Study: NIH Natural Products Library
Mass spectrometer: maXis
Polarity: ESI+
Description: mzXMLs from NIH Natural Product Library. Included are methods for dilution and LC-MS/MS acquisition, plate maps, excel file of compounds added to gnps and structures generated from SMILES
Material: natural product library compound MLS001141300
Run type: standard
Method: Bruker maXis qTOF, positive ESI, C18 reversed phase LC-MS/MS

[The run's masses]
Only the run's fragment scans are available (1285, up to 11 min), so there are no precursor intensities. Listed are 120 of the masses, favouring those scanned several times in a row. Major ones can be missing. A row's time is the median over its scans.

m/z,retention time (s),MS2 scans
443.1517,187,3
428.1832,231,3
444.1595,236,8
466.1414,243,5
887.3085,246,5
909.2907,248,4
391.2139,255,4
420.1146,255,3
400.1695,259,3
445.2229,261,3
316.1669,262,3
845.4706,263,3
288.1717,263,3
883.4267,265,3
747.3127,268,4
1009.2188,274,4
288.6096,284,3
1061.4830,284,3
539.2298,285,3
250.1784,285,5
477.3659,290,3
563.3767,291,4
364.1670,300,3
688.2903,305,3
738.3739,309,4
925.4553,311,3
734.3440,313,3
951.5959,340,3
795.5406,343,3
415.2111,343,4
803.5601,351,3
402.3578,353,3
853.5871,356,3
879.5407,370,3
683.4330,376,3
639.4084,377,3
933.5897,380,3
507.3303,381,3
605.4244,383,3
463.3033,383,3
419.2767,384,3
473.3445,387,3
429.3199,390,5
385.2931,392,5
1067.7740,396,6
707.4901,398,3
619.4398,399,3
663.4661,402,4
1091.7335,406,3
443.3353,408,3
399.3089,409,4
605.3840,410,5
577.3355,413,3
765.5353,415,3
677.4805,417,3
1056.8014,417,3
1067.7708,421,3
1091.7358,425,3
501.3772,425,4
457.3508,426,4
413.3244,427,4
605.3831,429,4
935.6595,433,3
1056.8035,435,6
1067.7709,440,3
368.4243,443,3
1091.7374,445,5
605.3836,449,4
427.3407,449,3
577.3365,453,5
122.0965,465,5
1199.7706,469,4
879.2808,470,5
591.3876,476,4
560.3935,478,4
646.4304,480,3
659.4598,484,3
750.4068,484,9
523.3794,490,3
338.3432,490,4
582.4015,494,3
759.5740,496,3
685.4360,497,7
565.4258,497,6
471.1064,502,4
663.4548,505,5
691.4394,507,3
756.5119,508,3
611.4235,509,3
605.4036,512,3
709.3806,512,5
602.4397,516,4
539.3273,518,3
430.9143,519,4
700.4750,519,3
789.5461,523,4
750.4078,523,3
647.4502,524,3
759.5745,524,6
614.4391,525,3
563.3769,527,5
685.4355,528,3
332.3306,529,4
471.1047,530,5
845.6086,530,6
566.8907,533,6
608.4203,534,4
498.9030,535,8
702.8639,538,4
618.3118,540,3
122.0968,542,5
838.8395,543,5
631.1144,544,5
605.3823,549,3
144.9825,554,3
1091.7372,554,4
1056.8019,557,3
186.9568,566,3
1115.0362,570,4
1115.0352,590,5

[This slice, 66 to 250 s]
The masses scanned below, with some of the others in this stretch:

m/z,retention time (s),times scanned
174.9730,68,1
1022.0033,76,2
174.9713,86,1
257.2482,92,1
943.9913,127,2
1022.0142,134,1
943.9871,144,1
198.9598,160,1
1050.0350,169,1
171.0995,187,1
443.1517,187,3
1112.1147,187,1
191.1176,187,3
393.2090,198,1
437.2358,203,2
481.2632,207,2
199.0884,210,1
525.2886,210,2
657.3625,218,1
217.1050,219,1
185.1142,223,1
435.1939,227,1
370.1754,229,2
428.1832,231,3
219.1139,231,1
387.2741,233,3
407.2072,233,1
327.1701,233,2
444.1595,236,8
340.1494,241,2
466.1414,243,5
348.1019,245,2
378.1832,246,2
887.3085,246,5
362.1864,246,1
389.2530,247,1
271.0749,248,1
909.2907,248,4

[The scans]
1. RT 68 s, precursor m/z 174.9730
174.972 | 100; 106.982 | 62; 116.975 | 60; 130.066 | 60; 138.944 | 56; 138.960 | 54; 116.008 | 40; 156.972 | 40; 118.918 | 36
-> Ion formula probably C2H7O5S2+. This scan alone may not settle the call. Much of the strong signal is not assigned to this ion.

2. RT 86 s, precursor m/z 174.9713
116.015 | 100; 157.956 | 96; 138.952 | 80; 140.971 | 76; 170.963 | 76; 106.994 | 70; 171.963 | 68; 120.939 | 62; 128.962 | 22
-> Precursor loses 2 H2O to 138.952, 3 H2O to 120.939. No confident formula. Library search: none.

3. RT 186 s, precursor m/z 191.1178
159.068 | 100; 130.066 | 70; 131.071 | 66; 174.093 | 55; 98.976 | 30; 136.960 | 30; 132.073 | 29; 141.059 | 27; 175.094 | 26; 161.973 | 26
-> C11H15N2O+; most likely C11H14N2O as [M+H]+. No structure assigned. Much of the strong signal is not assigned to this ion.

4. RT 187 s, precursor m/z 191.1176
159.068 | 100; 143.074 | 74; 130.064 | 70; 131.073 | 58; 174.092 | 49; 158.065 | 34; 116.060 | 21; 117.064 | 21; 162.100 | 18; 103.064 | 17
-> C11H15N2O+; most likely C11H14N2O as [M+H]+. No structure assigned. Confidence 0.74. Class: Indoles and derivatives.
Peaks:
  130.064: C9H8N+
  174.092: C11H12NO+
Chance of each structure for C11H14N2O [M+H]+:
  5-methoxytryptamine, COc1ccc2[nH]cc(CCN)c2c1: 25%
  6-Methoxytryptamine, COc1ccc2c(CCN)c[nH]c2c1: 10%
  other: 65%

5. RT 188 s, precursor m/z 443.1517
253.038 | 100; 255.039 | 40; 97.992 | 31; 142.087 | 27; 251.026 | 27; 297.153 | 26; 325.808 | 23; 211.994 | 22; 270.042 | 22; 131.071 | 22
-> Formula candidates: C20H28KN4O3S+ 0.68. The first would be C20H28N4O3S as [M+K]+. Assuming C20H28KN4O3S+: fragment formulas: 142.087 C7H12NO2+, 131.071 C6H11O3+. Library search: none.

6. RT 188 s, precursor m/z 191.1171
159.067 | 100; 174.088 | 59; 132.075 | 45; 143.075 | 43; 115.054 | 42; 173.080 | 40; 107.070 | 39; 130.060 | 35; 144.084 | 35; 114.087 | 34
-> C11H15N2O+; most likely C11H14N2O as [M+H]+. No structure assigned. Much of the strong signal is not assigned to this ion.

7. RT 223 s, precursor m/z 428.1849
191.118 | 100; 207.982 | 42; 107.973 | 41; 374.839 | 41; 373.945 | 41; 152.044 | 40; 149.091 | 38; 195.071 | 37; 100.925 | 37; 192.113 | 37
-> No confident formula. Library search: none.

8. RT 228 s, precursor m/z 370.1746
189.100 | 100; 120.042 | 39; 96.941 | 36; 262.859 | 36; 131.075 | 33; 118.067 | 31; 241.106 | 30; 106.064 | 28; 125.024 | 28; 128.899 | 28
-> Ion formula probably C20H24N3O4+. This scan alone may not settle the call. Confidence 0.74.
Peaks:
  106.064: C7H8N+
  118.067: C8H8N+
  125.024: C6H5O3+

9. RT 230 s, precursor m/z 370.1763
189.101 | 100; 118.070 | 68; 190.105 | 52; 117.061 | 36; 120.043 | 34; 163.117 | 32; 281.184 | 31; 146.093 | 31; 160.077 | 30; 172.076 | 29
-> Ion formula probably C20H24N3O4+. This scan alone may not settle the call. Confidence 0.72.
Peaks:
  120.043: C7H6NO+
  146.093: C5H12N3O2+
  160.077: C10H10NO+
  172.076: C11H10NO+

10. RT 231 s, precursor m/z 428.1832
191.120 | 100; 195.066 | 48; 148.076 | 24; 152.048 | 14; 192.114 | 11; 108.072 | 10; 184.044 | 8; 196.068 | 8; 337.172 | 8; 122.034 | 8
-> Ion formula probably C22H26N3O6+. Confidence 0.56.
Peaks:
  122.034: C5H4N3O+
  148.076: C9H10NO+
  191.120: C11H15N2O+
  192.114: C10H14N3O+
  195.066: C10H11O4+
Chance of each structure for C22H25N3O6 [M+H]+:
  COC(=O)c1cc(OC)c(OC)cc1NC(=O)N1CC2CC(C1)c1cccc(=O)n1C2: 10%
  other: 90%

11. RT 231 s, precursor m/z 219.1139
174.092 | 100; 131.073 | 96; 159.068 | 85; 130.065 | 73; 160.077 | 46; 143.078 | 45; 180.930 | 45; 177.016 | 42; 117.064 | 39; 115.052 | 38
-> C12H15N2O2+; most likely C12H14N2O2 as [M+H]+. No structure assigned. Confidence 0.81. Class: Indoles and derivatives.
Peaks:
  115.052: C4H7N2O2+
  130.065: C9H8N+
  160.077: C10H10NO+
  174.092: C11H12NO+

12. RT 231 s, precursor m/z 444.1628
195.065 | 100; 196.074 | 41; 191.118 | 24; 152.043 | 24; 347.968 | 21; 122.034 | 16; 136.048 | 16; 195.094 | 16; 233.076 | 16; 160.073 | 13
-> C22H26N3O5S+; most likely C22H25N3O5S as [M+H]+. No structure assigned. This scan alone may not settle the call. Confidence 0.73.
Peaks:
  122.034: C5H4N3O+
  160.073: C5H10N3O3+
  191.118: C11H15N2O+
  195.065: C10H11O4+
  233.076: C12H13N2OS+
Chance of each structure for C22H25N3O5S [M+H]+:
  COc1cc(C(=O)NC(=S)N2CC3CC(C2)c2cccc(=O)n2C3)cc(OC)c1OC: 18%
  other: 82%

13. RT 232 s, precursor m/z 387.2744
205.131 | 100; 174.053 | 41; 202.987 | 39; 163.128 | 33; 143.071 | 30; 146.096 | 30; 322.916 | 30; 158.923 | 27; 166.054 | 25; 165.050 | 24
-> Ion formula probably C20H36N4NaO2+. This scan alone may not settle the call. Confidence 0.70.
Peaks:
  174.053: C8H9NNaO2+
  205.131: C10H18N2NaO+

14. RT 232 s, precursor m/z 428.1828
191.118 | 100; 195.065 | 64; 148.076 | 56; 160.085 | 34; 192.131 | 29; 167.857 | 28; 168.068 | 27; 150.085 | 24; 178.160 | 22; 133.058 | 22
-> Ion formula probably C22H26N3O6+. Confidence 0.58.
Peaks:
  148.076: C9H10NO+
  178.160: C12H20N+
  191.118: C11H15N2O+
  195.065: C10H11O4+

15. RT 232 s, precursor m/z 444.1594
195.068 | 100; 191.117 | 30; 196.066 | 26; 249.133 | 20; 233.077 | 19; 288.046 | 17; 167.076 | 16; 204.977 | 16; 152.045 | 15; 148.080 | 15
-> [M+H]+ of C22H25N3O5S, probably COc1cc(C(=O)NC(=S)N2CC3CC(C2)c2cccc(=O)n2C3)cc(OC)c1OC. Confidence 0.79. Class: Lupin alkaloids.
Peaks:
  148.080: C6H14NOS+
  152.045: C6H6N3O2+
  191.117: C11H15N2O+
  196.066: C6H14NO4S+
  233.077: C12H13N2OS+
  249.133: C15H21OS+
  288.046: C13H10N3O3S+
Chance of each structure for C22H25N3O5S [M+H]+:
  COc1cc(C(=O)NC(=S)N2CC3CC(C2)c2cccc(=O)n2C3)cc(OC)c1OC: 79%
  other: 21%

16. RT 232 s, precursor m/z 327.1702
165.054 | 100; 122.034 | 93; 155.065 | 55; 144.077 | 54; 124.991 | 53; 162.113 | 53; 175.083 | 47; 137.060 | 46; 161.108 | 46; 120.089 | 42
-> C19H23N2O3+; most likely C19H22N2O3 as [M+H]+. No structure assigned. Much of the strong signal is not assigned to this ion.

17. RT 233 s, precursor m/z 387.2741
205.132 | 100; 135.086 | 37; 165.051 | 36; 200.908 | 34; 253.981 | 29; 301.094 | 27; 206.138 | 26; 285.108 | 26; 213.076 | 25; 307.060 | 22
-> Ion formula probably C20H36N4NaO2+. This scan alone may not settle the call. Confidence 0.74.
Peaks:
  205.132: C10H18N2NaO+

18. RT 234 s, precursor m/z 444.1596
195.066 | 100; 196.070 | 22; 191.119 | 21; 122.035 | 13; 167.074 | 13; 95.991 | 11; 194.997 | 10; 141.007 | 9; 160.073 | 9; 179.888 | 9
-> [M+H]+ of C22H25N3O5S, probably COc1cc(C(=O)NC(=S)N2CC3CC(C2)c2cccc(=O)n2C3)cc(OC)c1OC. Confidence 0.79. Class: Lupin alkaloids.
Peaks:
  95.991: C4H2NS+
  122.035: C5H4N3O+
  160.073: C5H10N3O3+
  167.074: C6H15O3S+
  191.119: C11H15N2O+
  195.066: C10H11O4+
Chance of each structure for C22H25N3O5S [M+H]+:
  COc1cc(C(=O)NC(=S)N2CC3CC(C2)c2cccc(=O)n2C3)cc(OC)c1OC: 79%
  other: 21%

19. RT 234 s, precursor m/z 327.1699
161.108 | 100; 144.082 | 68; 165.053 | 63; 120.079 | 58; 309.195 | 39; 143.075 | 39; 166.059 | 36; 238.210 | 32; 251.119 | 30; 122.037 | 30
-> C19H23N2O3+; most likely C19H22N2O3 as [M+H]+. No structure assigned.

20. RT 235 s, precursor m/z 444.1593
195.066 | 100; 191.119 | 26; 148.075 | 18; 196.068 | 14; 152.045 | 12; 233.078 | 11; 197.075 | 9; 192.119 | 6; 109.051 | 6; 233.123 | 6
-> C22H26N3O5S+; most likely C22H25N3O5S as [M+H]+. No structure assigned. Confidence 0.74.
Peaks:
  109.051: C3H9O4+
  148.075: C9H10NO+
  152.045: C6H6N3O2+
  191.119: C11H15N2O+
  195.066: C10H11O4+
  197.075: C9H13N2OS+
Chance of each structure for C22H25N3O5S [M+H]+:
  COc1cc(C(=O)NC(=S)N2CC3CC(C2)c2cccc(=O)n2C3)cc(OC)c1OC: 23%
  other: 77%

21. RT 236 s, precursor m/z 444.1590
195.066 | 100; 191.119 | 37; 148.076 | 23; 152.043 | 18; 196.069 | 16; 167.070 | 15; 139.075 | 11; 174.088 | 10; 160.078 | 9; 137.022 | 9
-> C22H26N3O5S+; most likely C22H25N3O5S as [M+H]+. No structure assigned. Confidence 0.75.
Peaks:
  139.075: C8H11O2+
  148.076: C9H10NO+
  174.088: C6H12N3O3+
  191.119: C11H15N2O+
  195.066: C10H11O4+
Chance of each structure for C22H25N3O5S [M+H]+:
  COc1cc(C(=O)NC(=S)N2CC3CC(C2)c2cccc(=O)n2C3)cc(OC)c1OC: 24%
  other: 76%

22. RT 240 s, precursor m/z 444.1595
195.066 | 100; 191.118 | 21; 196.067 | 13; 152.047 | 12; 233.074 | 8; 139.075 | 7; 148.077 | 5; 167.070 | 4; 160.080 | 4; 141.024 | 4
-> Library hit: c1(OC)c(OC)cc(C(=O)NC(=S)N2CC3CC(C2)c2cccc(=O)n2C3)cc1OC; C22H25N3O5S; [M+H]+. Belongs to Lupin alkaloids.
Peaks:
  139.075: C8H11O2+
  141.024: C3H9O4S+
  148.077: C9H10NO+
  152.047: C6H6N3O2+
  160.080: C7H14NOS+
  167.070: C9H11O3+
  191.118: C11H15N2O+
  195.066: C10H11O4+
  233.074: C12H13N2OS+

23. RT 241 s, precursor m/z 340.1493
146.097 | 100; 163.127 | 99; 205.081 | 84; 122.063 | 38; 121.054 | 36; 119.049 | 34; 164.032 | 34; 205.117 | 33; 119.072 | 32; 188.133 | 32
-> Ion formula probably C19H22N3OS+. Confidence 0.58.
Peaks:
  119.049: C8H7O+
  122.063: C4H12NOS+
  146.097: C10H12N+
  205.081: C11H13N2S+
Chance of each structure for C19H21N3OS [M+H]+:
  CC(=O)c1ccc(NC(=S)N2CCCCC2c2cccnc2)cc1: 29%
  Cc1ccc(C(=O)NC(=S)N2CCCCC2c2cccnc2)cc1: 13%
  other: 58%

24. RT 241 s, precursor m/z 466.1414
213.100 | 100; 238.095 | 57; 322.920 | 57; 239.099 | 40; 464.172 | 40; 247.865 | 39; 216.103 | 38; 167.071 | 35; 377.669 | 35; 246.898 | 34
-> C22H25N3NaO5S+; most likely C22H25N3O5S as [M+Na]+. No structure assigned. Another ion of the same compound would help confirm this. Confidence 0.73.
Peaks:
  167.071: C9H11O3+
  213.100: C11H14N2NaO+
  238.095: C12H13N3NaO+

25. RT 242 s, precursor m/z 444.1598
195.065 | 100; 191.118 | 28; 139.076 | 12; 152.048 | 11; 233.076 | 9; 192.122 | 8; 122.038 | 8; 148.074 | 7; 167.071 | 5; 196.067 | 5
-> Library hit: S=C(NC(=O)c1cc(OC)c(OC)c(OC)c1)N1CC2CC(C1)c1cccc(=O)n1C2; C22H25N3O5S; [M+H]+. No standard was run, so an isomer is possible. (Alkaloids and derivatives / Lupin alkaloids).
Peaks:
  139.076: C8H11O2+
  148.074: C9H10NO+
  167.071: C9H11O3+
  191.118: C11H15N2O+
  195.065: C10H11O4+
  233.076: C12H13N2OS+

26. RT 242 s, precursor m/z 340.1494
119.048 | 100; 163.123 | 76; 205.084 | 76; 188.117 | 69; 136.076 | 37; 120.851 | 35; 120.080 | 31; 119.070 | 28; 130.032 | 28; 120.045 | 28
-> Ion formula probably C20H22NO4+. This scan alone may not settle the call. Much of the strong signal is not assigned to this ion.

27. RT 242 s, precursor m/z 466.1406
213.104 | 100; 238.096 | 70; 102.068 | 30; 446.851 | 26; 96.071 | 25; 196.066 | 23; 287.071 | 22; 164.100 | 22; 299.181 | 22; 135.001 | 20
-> C22H25N3NaO5S+; most likely C22H25N3O5S as [M+Na]+. No structure assigned. Another ion of the same compound would help confirm this. Confidence 0.73.
Peaks:
  196.066: C6H14NO4S+

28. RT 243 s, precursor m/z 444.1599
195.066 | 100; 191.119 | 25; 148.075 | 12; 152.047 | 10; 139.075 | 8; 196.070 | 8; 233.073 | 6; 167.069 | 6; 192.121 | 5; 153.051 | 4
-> C22H25N3O5S, [M+H]+, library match (level 2). SMILES COc1cc(C(=O)NC(=S)N2CC3CC(C2)c2cccc(=O)n2C3)cc(OC)c1OC. Class: Alkaloids and derivatives / Lupin alkaloids.
Peaks:
  139.075: C8H11O2+
  148.075: C9H10NO+
  191.119: C11H15N2O+
  195.066: C10H11O4+

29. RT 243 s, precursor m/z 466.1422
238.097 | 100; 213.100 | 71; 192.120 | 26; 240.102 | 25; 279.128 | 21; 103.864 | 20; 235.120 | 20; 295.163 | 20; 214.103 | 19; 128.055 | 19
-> C22H25N3NaO5S+; most likely C22H25N3O5S as [M+Na]+. No structure assigned. Another ion of the same compound would help confirm this. Confidence 0.72.
Peaks:
  213.100: C11H14N2NaO+
  235.120: C14H16N2Na+

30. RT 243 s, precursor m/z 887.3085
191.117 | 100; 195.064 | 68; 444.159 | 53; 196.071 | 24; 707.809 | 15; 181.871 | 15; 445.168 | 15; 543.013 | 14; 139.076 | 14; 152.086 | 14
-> Appears at about the same time as scan 24, and together they fit one molecule, C22H25N3O5S, as [M+Na]+ there and [2M+H]+ here. That would make the ion C44H51N6O10S2+.
Peaks:
  152.086: C4H14N3OS+
  191.117: C11H15N2O+

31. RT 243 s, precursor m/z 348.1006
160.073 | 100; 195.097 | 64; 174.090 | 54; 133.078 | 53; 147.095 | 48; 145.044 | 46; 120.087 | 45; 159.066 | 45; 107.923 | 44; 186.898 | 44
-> Formula candidates: C16H18N3O4S+ 0.57. The first would be C16H17N3O4S as [M+H]+. Assuming C16H18N3O4S+: peaks explained: 195.097 C10H15N2S+, 159.066 C7H11O4+, 145.044 C5H9N2OS+. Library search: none.

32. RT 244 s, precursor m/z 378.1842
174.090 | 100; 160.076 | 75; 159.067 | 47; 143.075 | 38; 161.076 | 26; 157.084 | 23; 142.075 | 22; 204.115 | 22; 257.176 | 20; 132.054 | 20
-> Formula candidates: C19H28N3O3S+ 0.08. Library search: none.

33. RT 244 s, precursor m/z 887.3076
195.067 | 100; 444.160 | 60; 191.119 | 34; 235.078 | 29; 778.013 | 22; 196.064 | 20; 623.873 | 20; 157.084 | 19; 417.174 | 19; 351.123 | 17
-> Comes out with scan 24, and together they fit one molecule, C22H25N3O5S, as [M+Na]+ there and [2M+H]+ here. That would make the ion C44H51N6O10S2+.
Peaks:
  191.119: C11H15N2O+

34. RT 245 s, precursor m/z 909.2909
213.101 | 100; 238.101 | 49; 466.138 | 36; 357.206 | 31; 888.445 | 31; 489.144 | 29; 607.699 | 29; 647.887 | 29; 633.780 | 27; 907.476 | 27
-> C44H50N6NaO10S2+; most likely C22H25N3O5S as [2M+Na]+. No structure assigned. Another ion of the same compound would help confirm this. Confidence 0.71.

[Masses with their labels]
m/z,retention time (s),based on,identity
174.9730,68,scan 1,tentatively C2H7O5S2+ (the spectrum may be mixed)
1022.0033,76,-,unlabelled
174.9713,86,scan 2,unlabelled
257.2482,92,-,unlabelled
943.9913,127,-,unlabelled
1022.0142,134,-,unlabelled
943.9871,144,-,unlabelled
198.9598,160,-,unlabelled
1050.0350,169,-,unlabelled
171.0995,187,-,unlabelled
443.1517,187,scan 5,unlabelled
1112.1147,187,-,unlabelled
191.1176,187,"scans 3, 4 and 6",probably C11H14N2O [M+H]+ (the spectrum may be mixed)
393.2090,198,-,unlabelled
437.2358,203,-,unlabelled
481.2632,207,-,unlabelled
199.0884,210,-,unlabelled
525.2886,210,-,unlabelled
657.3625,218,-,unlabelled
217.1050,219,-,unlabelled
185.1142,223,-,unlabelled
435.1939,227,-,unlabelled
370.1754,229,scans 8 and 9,tentatively C20H24N3O4+
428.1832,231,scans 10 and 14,tentatively C22H26N3O6+
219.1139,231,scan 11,probably C12H14N2O2 [M+H]+
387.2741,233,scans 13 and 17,tentatively C20H36N4NaO2+
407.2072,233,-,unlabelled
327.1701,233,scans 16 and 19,probably C19H22N2O3 [M+H]+ (the spectrum may be mixed)
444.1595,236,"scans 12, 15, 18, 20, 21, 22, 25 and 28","likely COc1cc(C(=O)NC(=S)N2CC3CC(C2)c2cccc(=O)n2C3)cc(OC)c1OC, C22H25N3O5S [M+H]+"
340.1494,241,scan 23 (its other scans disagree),tentatively C19H22N3OS+
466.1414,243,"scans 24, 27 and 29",probably C22H25N3O5S [M+Na]+
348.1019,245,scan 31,unlabelled
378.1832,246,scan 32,unlabelled
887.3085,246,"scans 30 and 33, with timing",probably [2M+H]+ of the molecule that gives 466.1414 (C22H25N3O5S)
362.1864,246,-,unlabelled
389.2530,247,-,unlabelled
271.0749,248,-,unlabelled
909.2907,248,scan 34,probably C22H25N3O5S [2M+Na]+

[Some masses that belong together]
- At 243 s, 2 masses probably come from one molecule, C22H25N3O5S: 466.1414 [M+Na]+ and 887.3085 [2M+H]+.